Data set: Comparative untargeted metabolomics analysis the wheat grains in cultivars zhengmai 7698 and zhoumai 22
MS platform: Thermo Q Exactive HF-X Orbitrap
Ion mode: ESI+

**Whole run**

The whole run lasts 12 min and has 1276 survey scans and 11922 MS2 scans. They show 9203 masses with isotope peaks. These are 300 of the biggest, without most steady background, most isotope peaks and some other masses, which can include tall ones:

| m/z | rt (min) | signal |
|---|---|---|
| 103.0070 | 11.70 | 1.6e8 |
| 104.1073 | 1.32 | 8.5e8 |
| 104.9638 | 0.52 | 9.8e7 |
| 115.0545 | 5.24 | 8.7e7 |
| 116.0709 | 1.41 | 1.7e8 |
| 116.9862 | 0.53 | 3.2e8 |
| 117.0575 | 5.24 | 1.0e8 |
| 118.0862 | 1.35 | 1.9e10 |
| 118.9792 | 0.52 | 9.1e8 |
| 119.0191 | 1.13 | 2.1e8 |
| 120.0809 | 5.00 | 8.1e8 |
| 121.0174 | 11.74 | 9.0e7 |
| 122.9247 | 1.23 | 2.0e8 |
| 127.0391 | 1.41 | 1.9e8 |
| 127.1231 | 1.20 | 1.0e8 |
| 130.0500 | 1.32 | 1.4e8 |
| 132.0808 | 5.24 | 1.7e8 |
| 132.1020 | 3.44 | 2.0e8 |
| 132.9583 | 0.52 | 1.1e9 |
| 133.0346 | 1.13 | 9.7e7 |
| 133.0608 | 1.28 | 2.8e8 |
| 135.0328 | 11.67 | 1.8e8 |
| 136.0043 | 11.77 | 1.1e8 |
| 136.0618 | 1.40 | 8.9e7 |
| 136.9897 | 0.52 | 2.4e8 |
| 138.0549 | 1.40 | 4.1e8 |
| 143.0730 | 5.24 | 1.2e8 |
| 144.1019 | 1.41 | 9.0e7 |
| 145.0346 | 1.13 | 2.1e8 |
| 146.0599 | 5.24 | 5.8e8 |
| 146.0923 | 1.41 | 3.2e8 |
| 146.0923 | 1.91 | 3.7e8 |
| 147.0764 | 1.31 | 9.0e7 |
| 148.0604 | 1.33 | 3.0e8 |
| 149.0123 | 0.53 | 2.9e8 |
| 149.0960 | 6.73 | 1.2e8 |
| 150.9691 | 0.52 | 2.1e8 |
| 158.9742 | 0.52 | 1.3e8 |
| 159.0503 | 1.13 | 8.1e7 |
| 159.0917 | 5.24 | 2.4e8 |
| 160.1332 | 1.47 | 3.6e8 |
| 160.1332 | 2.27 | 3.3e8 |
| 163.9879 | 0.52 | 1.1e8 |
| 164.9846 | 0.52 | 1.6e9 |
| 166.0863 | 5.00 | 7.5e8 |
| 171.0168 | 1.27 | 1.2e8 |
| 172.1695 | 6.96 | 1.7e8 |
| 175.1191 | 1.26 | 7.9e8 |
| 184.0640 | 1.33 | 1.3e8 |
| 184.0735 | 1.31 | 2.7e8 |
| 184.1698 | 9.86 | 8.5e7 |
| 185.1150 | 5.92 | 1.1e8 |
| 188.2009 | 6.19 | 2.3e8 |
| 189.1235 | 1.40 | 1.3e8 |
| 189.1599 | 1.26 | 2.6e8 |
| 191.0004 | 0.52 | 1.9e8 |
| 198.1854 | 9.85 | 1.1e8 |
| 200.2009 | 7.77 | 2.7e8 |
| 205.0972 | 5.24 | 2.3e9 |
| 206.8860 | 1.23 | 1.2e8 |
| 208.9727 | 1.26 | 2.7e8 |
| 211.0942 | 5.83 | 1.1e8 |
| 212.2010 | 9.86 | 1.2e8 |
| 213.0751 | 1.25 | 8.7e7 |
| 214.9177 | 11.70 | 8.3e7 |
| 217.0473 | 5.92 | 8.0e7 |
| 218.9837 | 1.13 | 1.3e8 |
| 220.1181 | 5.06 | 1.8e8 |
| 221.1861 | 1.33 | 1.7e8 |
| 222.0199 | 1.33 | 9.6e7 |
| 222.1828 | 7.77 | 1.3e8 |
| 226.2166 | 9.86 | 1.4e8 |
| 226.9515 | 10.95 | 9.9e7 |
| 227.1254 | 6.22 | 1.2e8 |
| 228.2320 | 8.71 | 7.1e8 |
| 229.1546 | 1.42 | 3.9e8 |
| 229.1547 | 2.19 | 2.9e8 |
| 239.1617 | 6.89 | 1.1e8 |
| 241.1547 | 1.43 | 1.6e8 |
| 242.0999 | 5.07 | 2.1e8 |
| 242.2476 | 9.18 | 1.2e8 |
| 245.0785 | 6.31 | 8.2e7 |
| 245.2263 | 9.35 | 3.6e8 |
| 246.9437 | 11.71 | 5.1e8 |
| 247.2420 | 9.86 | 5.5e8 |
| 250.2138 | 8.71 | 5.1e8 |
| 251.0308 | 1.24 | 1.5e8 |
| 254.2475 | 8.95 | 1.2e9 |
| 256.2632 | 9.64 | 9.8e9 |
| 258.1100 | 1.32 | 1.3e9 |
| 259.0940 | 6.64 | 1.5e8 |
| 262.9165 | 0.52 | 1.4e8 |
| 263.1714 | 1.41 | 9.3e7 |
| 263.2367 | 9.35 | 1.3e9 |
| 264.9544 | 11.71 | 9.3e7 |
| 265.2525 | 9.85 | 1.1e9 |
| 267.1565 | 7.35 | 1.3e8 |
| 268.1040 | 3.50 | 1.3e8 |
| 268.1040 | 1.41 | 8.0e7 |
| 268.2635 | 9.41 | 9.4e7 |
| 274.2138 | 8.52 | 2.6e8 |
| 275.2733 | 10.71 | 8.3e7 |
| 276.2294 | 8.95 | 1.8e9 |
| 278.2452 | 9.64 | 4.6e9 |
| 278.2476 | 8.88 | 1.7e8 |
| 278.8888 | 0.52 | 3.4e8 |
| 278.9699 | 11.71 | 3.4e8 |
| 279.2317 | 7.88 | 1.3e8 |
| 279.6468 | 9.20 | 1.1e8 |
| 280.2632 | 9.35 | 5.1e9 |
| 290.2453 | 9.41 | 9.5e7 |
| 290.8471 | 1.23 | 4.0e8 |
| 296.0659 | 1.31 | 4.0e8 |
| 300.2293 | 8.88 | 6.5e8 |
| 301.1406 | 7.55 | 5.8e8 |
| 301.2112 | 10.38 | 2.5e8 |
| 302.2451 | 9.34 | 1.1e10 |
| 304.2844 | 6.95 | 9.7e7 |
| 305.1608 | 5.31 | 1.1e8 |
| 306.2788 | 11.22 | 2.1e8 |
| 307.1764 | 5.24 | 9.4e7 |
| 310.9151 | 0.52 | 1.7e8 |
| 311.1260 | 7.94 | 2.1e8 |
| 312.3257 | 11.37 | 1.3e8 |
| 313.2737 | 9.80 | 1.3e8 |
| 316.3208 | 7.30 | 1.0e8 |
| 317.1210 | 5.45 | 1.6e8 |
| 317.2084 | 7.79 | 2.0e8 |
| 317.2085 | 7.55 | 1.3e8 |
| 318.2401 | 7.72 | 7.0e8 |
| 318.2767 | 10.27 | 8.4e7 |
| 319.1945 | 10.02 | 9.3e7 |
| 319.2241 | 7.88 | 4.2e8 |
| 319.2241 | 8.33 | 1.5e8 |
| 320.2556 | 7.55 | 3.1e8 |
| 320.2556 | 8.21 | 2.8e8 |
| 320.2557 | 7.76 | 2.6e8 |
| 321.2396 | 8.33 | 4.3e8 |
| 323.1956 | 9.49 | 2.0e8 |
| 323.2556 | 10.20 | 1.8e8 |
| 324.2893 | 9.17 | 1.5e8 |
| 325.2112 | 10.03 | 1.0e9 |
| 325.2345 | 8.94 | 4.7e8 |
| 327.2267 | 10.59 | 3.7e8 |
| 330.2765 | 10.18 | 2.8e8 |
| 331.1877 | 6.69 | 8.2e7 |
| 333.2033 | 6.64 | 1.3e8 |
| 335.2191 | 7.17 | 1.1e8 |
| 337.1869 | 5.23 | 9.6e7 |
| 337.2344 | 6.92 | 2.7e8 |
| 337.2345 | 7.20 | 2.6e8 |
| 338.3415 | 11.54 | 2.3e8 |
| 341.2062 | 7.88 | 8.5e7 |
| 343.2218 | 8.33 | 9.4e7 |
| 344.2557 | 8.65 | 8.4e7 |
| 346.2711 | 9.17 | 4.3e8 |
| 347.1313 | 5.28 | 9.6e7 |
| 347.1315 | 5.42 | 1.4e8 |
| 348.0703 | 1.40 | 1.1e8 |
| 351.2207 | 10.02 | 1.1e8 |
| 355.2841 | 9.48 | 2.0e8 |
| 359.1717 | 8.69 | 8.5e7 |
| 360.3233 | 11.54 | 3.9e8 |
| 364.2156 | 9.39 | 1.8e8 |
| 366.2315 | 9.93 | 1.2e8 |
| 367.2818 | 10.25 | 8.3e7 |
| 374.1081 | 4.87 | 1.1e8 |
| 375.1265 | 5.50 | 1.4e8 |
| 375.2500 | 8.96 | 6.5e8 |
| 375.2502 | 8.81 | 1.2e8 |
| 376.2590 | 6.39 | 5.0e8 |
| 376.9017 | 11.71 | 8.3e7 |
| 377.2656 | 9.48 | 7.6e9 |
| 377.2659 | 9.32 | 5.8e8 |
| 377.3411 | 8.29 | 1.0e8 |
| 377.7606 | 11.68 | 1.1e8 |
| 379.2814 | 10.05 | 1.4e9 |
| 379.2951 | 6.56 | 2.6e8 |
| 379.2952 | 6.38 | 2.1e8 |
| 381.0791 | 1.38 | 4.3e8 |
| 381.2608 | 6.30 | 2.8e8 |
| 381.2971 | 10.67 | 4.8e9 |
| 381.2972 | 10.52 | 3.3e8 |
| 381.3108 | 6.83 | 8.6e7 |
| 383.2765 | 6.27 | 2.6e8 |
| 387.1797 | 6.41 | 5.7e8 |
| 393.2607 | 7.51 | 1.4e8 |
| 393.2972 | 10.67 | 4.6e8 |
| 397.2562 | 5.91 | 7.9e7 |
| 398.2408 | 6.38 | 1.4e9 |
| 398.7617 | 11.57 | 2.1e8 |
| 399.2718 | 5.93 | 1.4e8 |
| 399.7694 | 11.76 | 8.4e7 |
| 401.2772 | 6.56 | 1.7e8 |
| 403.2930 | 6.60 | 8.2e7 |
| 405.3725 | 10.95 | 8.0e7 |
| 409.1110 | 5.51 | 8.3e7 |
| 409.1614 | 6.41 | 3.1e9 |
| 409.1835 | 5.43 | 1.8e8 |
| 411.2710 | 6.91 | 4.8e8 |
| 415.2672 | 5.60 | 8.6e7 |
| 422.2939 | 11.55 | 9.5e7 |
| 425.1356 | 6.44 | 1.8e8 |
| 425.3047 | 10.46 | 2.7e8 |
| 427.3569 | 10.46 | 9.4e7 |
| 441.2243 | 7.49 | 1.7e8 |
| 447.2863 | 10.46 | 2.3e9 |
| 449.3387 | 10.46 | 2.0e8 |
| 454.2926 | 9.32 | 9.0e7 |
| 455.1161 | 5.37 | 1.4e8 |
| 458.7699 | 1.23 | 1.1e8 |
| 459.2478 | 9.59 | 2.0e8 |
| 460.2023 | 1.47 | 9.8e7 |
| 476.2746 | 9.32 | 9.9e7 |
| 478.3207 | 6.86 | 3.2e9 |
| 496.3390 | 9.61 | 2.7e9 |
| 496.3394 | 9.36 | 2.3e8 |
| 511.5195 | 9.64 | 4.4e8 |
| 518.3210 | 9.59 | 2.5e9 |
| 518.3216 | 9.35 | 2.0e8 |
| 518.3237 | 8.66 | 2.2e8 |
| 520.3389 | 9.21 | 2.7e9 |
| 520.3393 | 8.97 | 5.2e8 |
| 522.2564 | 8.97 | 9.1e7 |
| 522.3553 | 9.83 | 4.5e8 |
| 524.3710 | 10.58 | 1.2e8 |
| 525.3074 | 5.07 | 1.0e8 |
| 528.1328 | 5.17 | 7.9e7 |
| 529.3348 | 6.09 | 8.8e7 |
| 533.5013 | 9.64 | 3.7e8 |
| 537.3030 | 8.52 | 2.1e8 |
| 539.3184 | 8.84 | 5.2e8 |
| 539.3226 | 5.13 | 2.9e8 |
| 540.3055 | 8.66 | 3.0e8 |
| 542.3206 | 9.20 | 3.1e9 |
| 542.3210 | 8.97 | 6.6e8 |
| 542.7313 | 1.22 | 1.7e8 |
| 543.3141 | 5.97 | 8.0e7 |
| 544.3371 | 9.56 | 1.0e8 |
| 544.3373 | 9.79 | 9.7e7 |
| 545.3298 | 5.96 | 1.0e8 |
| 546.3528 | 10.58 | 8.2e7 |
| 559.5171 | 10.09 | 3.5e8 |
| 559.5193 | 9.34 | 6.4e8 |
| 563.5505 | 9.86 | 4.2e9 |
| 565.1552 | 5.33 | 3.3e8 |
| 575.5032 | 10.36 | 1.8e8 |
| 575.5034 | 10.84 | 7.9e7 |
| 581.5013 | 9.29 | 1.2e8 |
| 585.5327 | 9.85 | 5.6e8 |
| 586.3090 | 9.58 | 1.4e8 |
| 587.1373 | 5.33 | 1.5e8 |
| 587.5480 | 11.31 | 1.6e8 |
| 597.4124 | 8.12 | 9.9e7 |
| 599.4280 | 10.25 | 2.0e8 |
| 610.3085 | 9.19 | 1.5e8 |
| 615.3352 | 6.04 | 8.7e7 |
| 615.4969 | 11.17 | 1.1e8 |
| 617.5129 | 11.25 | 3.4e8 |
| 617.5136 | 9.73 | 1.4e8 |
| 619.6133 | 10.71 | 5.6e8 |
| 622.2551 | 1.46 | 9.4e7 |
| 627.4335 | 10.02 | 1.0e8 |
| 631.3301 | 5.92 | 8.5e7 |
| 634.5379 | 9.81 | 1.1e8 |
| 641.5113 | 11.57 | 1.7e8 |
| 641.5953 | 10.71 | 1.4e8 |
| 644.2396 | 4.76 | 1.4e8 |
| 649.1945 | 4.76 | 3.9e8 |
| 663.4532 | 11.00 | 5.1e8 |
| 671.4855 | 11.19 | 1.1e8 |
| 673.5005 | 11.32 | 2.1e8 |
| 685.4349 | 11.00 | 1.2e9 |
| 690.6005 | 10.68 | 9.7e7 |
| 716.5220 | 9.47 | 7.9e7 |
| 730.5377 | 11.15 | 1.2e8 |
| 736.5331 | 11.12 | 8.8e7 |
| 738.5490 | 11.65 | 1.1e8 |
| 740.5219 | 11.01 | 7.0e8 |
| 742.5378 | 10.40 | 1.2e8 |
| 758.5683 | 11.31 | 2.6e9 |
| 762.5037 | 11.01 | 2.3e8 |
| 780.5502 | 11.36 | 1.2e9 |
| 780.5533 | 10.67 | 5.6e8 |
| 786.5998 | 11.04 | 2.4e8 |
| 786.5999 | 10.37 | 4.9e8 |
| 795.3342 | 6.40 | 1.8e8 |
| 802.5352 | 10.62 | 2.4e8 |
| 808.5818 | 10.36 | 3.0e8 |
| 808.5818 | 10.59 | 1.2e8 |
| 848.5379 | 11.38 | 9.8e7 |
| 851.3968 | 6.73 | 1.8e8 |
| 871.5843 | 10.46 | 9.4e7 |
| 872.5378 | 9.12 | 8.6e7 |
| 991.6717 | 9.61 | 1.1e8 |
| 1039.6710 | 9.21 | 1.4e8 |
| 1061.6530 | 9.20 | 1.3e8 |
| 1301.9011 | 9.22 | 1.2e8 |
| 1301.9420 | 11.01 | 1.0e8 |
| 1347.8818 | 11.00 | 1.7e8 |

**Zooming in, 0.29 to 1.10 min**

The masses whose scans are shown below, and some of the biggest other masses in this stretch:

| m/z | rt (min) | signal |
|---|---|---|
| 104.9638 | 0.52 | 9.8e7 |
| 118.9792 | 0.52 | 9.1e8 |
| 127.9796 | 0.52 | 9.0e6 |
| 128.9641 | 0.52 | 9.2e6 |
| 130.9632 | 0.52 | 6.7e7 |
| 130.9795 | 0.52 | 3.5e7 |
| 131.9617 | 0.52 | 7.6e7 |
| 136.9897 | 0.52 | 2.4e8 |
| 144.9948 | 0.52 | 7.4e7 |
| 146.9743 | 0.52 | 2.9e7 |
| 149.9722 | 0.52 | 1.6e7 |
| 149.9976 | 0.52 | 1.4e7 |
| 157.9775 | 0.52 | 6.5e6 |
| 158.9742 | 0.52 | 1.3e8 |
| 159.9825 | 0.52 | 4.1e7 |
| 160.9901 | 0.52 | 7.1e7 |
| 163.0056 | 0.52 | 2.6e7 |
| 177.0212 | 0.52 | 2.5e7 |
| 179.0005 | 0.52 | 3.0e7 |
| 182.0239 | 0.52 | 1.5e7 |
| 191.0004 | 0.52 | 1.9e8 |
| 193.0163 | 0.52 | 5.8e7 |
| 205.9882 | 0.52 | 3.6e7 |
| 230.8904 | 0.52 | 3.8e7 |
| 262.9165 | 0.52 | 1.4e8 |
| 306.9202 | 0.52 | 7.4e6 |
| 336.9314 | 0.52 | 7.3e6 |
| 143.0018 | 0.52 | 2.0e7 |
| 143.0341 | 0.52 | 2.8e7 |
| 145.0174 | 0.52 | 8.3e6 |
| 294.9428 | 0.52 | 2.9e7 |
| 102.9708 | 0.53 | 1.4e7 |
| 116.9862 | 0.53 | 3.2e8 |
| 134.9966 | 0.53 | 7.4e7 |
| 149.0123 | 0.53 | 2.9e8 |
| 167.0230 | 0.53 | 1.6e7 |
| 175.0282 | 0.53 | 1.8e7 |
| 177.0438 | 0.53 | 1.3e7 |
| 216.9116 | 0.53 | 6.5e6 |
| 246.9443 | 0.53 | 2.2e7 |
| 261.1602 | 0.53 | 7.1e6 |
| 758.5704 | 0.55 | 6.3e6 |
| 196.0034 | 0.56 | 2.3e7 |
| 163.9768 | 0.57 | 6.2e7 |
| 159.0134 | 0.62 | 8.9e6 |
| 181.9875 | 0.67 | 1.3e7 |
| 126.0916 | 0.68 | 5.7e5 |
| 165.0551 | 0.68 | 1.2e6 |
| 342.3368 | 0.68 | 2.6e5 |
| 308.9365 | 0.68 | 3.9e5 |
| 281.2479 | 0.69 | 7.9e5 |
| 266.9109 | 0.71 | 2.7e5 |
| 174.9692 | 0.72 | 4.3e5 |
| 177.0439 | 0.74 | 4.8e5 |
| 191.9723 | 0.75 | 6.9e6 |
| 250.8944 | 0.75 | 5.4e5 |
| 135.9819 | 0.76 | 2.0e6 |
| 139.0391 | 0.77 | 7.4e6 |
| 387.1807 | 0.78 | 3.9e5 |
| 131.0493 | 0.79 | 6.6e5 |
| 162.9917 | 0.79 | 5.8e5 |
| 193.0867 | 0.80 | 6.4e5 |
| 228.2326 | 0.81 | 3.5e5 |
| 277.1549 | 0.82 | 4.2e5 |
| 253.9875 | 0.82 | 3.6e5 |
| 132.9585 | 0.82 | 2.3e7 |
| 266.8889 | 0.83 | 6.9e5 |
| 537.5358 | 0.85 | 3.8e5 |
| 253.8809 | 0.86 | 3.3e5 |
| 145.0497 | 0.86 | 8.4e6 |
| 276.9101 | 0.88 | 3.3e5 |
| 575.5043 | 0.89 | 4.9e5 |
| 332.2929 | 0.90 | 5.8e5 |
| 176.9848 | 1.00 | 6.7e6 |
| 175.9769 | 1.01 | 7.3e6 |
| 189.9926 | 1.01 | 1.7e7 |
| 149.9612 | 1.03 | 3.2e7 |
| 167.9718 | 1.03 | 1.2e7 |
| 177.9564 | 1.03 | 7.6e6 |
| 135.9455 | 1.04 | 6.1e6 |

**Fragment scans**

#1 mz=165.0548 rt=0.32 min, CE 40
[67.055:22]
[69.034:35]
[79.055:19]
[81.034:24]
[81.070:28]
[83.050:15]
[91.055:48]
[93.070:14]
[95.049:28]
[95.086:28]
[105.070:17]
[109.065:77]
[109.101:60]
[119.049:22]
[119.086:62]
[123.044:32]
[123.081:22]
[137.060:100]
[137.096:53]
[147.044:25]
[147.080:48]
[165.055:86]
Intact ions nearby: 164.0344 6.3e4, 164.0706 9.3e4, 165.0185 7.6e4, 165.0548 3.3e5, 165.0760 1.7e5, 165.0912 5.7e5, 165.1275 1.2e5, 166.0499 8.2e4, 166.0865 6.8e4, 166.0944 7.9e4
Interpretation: Ion formula C9H9O3+; adduct and structure open.

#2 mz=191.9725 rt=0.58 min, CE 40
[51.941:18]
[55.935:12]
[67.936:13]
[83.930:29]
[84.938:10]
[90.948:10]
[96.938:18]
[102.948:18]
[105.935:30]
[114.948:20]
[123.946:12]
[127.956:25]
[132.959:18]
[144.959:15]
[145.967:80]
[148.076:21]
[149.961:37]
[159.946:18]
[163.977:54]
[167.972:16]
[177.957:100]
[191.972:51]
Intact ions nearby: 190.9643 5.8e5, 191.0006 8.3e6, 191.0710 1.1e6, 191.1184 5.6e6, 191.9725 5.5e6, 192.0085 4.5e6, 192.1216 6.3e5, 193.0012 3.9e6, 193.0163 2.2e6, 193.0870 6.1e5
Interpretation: Reads as inorganic or metal-containing ion. The spectrum may be mixed.

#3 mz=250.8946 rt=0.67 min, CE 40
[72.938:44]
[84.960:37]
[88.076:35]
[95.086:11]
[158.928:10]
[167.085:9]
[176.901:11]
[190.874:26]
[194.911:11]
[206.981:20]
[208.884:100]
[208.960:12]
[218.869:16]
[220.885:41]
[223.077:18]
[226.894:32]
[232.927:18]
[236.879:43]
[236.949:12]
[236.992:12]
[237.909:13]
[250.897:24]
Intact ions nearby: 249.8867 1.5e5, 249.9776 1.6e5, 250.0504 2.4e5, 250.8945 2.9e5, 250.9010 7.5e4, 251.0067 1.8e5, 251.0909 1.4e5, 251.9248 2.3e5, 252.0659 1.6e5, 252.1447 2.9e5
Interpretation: Reads as inorganic or metal-containing ion. The spectrum may be mixed.

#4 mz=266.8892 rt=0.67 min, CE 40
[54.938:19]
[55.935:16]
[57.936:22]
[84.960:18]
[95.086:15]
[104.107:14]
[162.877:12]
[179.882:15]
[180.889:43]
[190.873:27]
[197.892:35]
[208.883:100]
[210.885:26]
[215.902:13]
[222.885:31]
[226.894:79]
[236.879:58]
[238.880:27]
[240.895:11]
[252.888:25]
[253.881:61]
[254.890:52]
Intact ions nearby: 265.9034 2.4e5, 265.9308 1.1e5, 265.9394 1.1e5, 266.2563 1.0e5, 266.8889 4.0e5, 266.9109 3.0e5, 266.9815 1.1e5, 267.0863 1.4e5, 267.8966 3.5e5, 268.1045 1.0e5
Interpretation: Reads as inorganic or metal-containing ion. The spectrum may be mixed.

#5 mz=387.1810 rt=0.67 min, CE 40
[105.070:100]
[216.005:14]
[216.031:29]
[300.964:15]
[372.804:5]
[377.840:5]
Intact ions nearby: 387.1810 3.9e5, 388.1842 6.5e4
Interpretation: Ion formula probably C22H27O6+.
Candidates for C22H26O6 [M+H]+, with the chance of each: Cc1ccc(C2OC3COC(c4ccc(C)cc4)OC3C(C(O)CO)O2)cc1, p=46%; not listed, p=54%

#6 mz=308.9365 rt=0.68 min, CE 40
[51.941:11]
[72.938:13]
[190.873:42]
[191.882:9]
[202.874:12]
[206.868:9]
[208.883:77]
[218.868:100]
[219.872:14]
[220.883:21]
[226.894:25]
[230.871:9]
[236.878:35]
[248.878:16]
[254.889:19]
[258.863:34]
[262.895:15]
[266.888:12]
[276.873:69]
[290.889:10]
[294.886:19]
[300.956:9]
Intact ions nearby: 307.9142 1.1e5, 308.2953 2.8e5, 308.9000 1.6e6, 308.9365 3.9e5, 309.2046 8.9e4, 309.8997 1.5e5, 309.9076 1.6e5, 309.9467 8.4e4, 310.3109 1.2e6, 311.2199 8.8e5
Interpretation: Reads as inorganic or metal-containing ion. The spectrum may be mixed.

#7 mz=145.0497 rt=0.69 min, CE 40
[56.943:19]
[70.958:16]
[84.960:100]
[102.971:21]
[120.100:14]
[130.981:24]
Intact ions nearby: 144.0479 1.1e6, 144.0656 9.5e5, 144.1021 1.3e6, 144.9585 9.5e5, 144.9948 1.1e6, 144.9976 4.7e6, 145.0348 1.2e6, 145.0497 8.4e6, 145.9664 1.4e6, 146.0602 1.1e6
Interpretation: Ion formula probably C6H9O4+. Much of the strong signal is not assigned to this ion. The spectrum may be mixed.

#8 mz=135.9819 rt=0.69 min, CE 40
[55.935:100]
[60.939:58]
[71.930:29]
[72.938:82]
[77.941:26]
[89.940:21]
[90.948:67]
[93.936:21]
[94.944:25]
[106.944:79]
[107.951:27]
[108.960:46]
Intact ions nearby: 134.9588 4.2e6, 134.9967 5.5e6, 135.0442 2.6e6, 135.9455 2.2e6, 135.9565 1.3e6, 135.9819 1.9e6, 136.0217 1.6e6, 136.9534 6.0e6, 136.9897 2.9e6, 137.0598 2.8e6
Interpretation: Reads as inorganic or metal-containing ion. The spectrum may be mixed.

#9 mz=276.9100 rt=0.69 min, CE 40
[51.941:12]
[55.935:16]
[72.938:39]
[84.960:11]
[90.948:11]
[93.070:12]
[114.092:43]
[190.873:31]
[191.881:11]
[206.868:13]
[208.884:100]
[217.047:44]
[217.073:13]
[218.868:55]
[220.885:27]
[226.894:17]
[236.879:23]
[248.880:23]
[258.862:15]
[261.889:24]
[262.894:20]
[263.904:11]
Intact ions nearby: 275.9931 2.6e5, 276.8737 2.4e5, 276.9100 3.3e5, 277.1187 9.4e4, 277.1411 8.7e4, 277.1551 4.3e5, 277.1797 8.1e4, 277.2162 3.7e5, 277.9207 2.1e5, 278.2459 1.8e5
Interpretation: Reads as inorganic or metal-containing ion. The spectrum may be mixed.

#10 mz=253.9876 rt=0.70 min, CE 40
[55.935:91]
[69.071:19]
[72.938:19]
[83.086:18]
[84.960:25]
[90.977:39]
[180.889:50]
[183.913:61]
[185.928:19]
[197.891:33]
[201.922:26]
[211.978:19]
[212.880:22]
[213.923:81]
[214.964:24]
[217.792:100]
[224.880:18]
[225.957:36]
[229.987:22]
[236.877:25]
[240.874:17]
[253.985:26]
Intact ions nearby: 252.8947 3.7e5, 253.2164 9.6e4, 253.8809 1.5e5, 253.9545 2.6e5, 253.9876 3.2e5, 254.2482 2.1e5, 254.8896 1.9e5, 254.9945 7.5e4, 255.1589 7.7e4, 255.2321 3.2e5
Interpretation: Reads as inorganic or metal-containing ion. The spectrum may be mixed.

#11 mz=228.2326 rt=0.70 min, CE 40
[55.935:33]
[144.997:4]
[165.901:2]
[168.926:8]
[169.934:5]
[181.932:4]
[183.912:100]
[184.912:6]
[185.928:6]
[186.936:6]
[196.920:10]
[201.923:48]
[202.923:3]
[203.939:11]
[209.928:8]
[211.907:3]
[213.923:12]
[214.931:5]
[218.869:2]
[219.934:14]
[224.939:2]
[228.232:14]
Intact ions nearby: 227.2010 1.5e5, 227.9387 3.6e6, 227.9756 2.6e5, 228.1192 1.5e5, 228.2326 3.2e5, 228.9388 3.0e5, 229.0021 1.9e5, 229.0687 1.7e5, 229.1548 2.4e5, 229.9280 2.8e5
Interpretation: Reads as inorganic or metal-containing ion. The spectrum may be mixed.

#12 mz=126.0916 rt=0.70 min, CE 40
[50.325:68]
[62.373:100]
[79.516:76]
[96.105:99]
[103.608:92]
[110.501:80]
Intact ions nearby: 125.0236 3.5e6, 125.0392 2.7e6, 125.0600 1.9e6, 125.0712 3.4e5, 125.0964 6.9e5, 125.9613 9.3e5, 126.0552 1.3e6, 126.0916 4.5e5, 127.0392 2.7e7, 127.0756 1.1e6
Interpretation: Ion formula C7H12NO+; adduct and structure open. This scan alone may not settle the call. Much of the strong signal is not assigned to this ion. The spectrum may be mixed.

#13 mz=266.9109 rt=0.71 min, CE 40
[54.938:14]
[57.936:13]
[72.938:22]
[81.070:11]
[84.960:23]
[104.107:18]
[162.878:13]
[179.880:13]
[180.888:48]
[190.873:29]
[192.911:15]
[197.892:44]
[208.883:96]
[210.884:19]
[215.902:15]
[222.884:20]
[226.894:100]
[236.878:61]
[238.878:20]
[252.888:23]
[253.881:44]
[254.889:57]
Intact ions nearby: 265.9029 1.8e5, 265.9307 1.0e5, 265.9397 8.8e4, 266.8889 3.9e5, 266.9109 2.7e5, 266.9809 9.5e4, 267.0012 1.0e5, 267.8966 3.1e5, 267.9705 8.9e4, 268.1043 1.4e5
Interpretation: Reads as inorganic or metal-containing ion. The spectrum may be mixed.

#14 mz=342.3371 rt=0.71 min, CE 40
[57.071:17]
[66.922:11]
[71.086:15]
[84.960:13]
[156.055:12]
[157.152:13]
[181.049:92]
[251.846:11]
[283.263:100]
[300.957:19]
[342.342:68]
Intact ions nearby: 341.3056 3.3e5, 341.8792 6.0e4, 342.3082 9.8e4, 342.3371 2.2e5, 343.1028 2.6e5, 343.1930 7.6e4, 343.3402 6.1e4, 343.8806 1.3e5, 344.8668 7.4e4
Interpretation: Small ions: 71.086 C5H11+, 57.071 C4H9+. No confident formula. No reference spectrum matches.

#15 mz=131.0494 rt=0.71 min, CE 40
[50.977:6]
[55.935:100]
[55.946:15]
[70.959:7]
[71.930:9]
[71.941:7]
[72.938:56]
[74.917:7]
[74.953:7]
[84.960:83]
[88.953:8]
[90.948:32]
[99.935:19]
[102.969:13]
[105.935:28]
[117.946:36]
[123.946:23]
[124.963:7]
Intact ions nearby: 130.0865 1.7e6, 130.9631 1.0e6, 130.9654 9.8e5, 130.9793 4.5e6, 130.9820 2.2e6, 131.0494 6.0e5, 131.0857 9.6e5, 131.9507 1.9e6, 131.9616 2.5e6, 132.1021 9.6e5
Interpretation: Reads as inorganic or metal-containing ion. The spectrum may be mixed.

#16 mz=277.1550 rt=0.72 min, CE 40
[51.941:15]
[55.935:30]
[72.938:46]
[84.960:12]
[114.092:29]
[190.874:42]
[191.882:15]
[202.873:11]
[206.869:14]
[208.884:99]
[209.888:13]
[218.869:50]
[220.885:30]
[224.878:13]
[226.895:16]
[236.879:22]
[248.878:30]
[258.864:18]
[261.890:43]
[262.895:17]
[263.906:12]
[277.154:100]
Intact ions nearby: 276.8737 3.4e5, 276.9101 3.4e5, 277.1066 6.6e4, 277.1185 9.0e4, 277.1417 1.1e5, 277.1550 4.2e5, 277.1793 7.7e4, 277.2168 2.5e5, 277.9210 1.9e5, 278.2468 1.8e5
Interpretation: Small ions: 114.092 C6H12NO+. No confident formula. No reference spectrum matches. The spectrum may be mixed.

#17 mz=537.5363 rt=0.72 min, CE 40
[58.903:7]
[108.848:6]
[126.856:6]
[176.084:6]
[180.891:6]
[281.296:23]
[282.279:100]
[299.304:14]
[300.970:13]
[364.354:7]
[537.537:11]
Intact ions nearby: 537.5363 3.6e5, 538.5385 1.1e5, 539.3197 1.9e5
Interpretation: [M+H]+ of C34H68N2O2; a weak lead is N-[2-(hexadecanoylamino)ethyl]hexadecanamide, CCCCCCCCCCCCCCCC(=O)NCCNC(=O)CCCCCCCCCCCCCCC or something close to it. This scan alone may not settle the call.

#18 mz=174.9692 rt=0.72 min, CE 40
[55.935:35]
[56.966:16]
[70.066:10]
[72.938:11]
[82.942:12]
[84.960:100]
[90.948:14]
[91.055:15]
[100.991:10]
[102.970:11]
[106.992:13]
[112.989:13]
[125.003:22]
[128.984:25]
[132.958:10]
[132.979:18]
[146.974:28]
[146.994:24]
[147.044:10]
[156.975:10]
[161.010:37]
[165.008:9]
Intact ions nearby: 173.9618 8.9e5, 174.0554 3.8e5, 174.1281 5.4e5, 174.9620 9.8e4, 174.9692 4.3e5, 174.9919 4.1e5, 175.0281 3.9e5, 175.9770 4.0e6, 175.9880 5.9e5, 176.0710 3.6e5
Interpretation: No confident formula. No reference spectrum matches. The spectrum may be mixed.

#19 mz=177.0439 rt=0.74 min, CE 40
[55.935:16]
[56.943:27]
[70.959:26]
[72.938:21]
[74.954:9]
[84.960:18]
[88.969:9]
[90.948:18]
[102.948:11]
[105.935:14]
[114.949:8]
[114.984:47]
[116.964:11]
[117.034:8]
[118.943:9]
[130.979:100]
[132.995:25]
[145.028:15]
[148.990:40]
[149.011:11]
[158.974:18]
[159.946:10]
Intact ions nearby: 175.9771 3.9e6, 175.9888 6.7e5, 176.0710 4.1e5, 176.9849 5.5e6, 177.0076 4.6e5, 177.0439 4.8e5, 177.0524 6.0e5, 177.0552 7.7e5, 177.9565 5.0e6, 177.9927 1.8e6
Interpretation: No confident formula. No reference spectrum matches. The spectrum may be mixed.

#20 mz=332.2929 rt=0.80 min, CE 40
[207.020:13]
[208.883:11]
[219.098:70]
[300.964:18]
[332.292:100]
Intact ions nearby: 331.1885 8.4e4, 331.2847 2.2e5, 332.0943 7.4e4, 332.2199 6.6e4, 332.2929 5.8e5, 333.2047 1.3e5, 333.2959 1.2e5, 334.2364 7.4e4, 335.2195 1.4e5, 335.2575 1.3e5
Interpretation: Ion formula probably C20H39NNaO+. Another ion of the same compound would help confirm this.

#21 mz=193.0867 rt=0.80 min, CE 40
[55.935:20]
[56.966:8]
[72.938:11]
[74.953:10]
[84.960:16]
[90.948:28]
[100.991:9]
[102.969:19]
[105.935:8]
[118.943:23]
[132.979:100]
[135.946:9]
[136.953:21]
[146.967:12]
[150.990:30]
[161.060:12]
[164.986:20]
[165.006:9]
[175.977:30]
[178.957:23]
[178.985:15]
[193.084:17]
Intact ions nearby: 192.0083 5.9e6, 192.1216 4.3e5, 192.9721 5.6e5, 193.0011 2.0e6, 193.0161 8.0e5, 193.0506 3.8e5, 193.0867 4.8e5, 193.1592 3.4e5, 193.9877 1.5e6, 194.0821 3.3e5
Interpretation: Probably not a sample metabolite as such: calcium adduct ion, CaC6H16N3Na+. The spectrum may be mixed.

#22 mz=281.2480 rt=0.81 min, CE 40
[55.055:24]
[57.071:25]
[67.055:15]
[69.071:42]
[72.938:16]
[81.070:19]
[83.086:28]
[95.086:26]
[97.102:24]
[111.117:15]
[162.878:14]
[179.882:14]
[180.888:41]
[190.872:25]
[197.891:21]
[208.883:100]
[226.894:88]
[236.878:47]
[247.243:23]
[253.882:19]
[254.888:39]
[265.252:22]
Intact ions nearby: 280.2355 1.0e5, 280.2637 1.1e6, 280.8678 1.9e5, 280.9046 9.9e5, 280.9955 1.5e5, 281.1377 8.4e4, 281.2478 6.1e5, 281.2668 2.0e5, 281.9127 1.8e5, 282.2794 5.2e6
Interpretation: Ion formula C18H33O2+; adduct and structure open. Another ion of the same compound would help confirm this. Much of the strong signal is not assigned to this ion. The spectrum may be mixed.

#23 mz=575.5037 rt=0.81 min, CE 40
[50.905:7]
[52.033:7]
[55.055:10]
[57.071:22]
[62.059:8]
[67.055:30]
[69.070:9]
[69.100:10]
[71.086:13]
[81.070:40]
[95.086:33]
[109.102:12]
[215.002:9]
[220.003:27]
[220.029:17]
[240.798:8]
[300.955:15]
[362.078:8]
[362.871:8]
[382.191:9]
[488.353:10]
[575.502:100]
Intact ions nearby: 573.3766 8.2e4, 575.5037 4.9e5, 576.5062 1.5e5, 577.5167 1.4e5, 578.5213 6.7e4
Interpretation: Ion formula probably C37H67O4+.

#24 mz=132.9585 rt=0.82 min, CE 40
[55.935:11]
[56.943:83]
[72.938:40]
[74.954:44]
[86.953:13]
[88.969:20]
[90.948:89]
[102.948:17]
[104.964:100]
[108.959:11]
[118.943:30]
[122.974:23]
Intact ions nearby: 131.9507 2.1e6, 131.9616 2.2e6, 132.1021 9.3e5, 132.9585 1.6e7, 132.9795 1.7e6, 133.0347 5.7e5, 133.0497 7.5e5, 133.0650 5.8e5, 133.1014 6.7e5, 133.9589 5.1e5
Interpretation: Reads as inorganic or metal-containing ion.

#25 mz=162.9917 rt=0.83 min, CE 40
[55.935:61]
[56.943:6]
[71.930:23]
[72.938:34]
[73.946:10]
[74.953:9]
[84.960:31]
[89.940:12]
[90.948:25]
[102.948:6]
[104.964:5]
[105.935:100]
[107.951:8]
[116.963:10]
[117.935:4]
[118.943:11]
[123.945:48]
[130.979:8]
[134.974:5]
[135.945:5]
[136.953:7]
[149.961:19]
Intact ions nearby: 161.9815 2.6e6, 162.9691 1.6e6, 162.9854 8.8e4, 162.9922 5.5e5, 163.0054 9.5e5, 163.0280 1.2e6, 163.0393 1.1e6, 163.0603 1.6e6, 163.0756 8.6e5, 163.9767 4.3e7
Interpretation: Reads as inorganic or metal-containing ion. The spectrum may be mixed.

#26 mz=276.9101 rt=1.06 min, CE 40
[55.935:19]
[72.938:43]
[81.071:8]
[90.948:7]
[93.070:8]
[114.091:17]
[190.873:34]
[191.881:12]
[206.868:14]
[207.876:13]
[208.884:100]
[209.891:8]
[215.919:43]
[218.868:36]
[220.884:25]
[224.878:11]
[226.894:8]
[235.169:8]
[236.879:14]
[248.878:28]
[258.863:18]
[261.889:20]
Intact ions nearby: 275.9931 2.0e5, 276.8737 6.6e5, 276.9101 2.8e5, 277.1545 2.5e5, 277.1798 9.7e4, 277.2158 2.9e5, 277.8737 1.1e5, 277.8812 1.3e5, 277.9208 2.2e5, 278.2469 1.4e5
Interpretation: Reads as inorganic or metal-containing ion. The spectrum may be mixed.

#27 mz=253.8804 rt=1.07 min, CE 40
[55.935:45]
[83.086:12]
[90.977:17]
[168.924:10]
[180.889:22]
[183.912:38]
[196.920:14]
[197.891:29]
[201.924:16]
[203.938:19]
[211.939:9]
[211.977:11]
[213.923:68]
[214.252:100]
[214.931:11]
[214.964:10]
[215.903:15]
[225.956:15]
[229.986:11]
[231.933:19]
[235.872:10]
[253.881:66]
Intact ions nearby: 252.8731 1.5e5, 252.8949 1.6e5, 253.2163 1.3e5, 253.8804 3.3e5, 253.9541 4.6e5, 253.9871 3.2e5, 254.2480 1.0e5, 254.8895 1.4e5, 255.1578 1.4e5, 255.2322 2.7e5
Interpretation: Reads as inorganic or metal-containing ion. The spectrum may be mixed.

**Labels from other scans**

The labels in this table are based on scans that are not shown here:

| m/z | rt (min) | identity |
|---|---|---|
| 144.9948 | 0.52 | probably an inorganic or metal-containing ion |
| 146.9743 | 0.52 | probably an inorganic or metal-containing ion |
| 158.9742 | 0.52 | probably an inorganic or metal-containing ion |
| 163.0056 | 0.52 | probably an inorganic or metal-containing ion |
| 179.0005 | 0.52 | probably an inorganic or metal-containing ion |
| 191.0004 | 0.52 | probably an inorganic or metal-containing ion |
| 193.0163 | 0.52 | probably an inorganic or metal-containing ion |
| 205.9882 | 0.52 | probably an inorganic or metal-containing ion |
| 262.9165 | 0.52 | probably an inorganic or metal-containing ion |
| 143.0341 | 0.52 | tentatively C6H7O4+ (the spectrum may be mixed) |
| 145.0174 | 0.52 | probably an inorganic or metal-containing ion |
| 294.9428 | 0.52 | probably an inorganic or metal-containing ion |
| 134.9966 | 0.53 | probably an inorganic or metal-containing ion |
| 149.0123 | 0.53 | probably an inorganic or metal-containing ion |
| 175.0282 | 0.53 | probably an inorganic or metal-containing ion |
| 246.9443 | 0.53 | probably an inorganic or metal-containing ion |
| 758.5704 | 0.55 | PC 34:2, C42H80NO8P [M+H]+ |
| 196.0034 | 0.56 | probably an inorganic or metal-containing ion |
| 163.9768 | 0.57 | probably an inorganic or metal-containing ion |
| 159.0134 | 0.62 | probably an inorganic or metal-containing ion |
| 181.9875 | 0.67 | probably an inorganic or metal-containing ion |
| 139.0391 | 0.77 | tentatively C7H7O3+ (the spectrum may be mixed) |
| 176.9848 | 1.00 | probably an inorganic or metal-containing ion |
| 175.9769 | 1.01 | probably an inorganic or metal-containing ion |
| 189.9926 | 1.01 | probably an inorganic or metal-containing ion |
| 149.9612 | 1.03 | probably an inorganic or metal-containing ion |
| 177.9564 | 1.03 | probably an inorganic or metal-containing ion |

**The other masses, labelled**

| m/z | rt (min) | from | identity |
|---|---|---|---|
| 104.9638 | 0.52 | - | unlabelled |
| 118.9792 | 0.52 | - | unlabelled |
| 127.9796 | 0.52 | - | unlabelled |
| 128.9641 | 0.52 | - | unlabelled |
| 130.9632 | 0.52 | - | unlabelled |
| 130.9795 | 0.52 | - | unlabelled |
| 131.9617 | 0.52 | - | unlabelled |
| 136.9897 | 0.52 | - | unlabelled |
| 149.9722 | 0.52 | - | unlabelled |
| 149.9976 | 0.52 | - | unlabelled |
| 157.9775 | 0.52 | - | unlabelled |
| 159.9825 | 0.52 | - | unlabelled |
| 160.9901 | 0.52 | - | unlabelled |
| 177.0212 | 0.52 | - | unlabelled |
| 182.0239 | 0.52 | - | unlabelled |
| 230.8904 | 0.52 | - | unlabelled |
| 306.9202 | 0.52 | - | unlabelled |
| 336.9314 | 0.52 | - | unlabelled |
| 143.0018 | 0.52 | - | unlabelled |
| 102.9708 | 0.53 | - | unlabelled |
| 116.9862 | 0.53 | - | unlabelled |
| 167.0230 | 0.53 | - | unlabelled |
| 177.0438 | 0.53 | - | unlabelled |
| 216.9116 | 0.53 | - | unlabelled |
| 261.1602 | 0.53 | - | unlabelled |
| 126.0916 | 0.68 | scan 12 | probably C7H12NO+ (the spectrum may be mixed) |
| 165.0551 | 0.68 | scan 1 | C9H9O3+ |
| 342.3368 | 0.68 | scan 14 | unlabelled |
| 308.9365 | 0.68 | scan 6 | probably an inorganic or metal-containing ion |
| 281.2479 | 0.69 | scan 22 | probably C18H33O2+ (the spectrum may be mixed) |
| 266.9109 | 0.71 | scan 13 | probably an inorganic or metal-containing ion |
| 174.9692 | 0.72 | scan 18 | unlabelled |
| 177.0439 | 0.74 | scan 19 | unlabelled |
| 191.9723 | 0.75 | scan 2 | probably an inorganic or metal-containing ion |
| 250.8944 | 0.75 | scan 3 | probably an inorganic or metal-containing ion |
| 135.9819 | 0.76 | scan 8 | probably an inorganic or metal-containing ion |
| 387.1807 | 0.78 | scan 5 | tentatively C22H27O6+ |
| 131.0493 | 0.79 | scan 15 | probably an inorganic or metal-containing ion |
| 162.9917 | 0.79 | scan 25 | probably an inorganic or metal-containing ion |
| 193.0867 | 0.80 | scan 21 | probably a calcium adduct ion |
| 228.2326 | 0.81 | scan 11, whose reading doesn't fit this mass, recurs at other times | unlabelled (perhaps background, or a peak's tail) |
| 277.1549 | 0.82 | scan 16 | unlabelled |
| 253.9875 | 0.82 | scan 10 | probably an inorganic or metal-containing ion |
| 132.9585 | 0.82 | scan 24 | probably an inorganic or metal-containing ion |
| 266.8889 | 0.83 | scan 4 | probably an inorganic or metal-containing ion |
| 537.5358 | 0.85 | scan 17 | tentatively N-[2-(hexadecanoylamino)ethyl]hexadecanamide or an isomer, C34H68N2O2 [M+H]+, usually a lab contaminant |
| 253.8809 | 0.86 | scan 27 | probably an inorganic or metal-containing ion |
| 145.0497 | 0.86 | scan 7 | tentatively C6H9O4+ (the spectrum may be mixed) |
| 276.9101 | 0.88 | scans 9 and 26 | probably an inorganic or metal-containing ion |
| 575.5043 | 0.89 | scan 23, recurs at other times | tentatively C37H67O4+ (perhaps background, or a peak's tail) |
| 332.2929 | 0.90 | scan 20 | tentatively C20H39NNaO+ |
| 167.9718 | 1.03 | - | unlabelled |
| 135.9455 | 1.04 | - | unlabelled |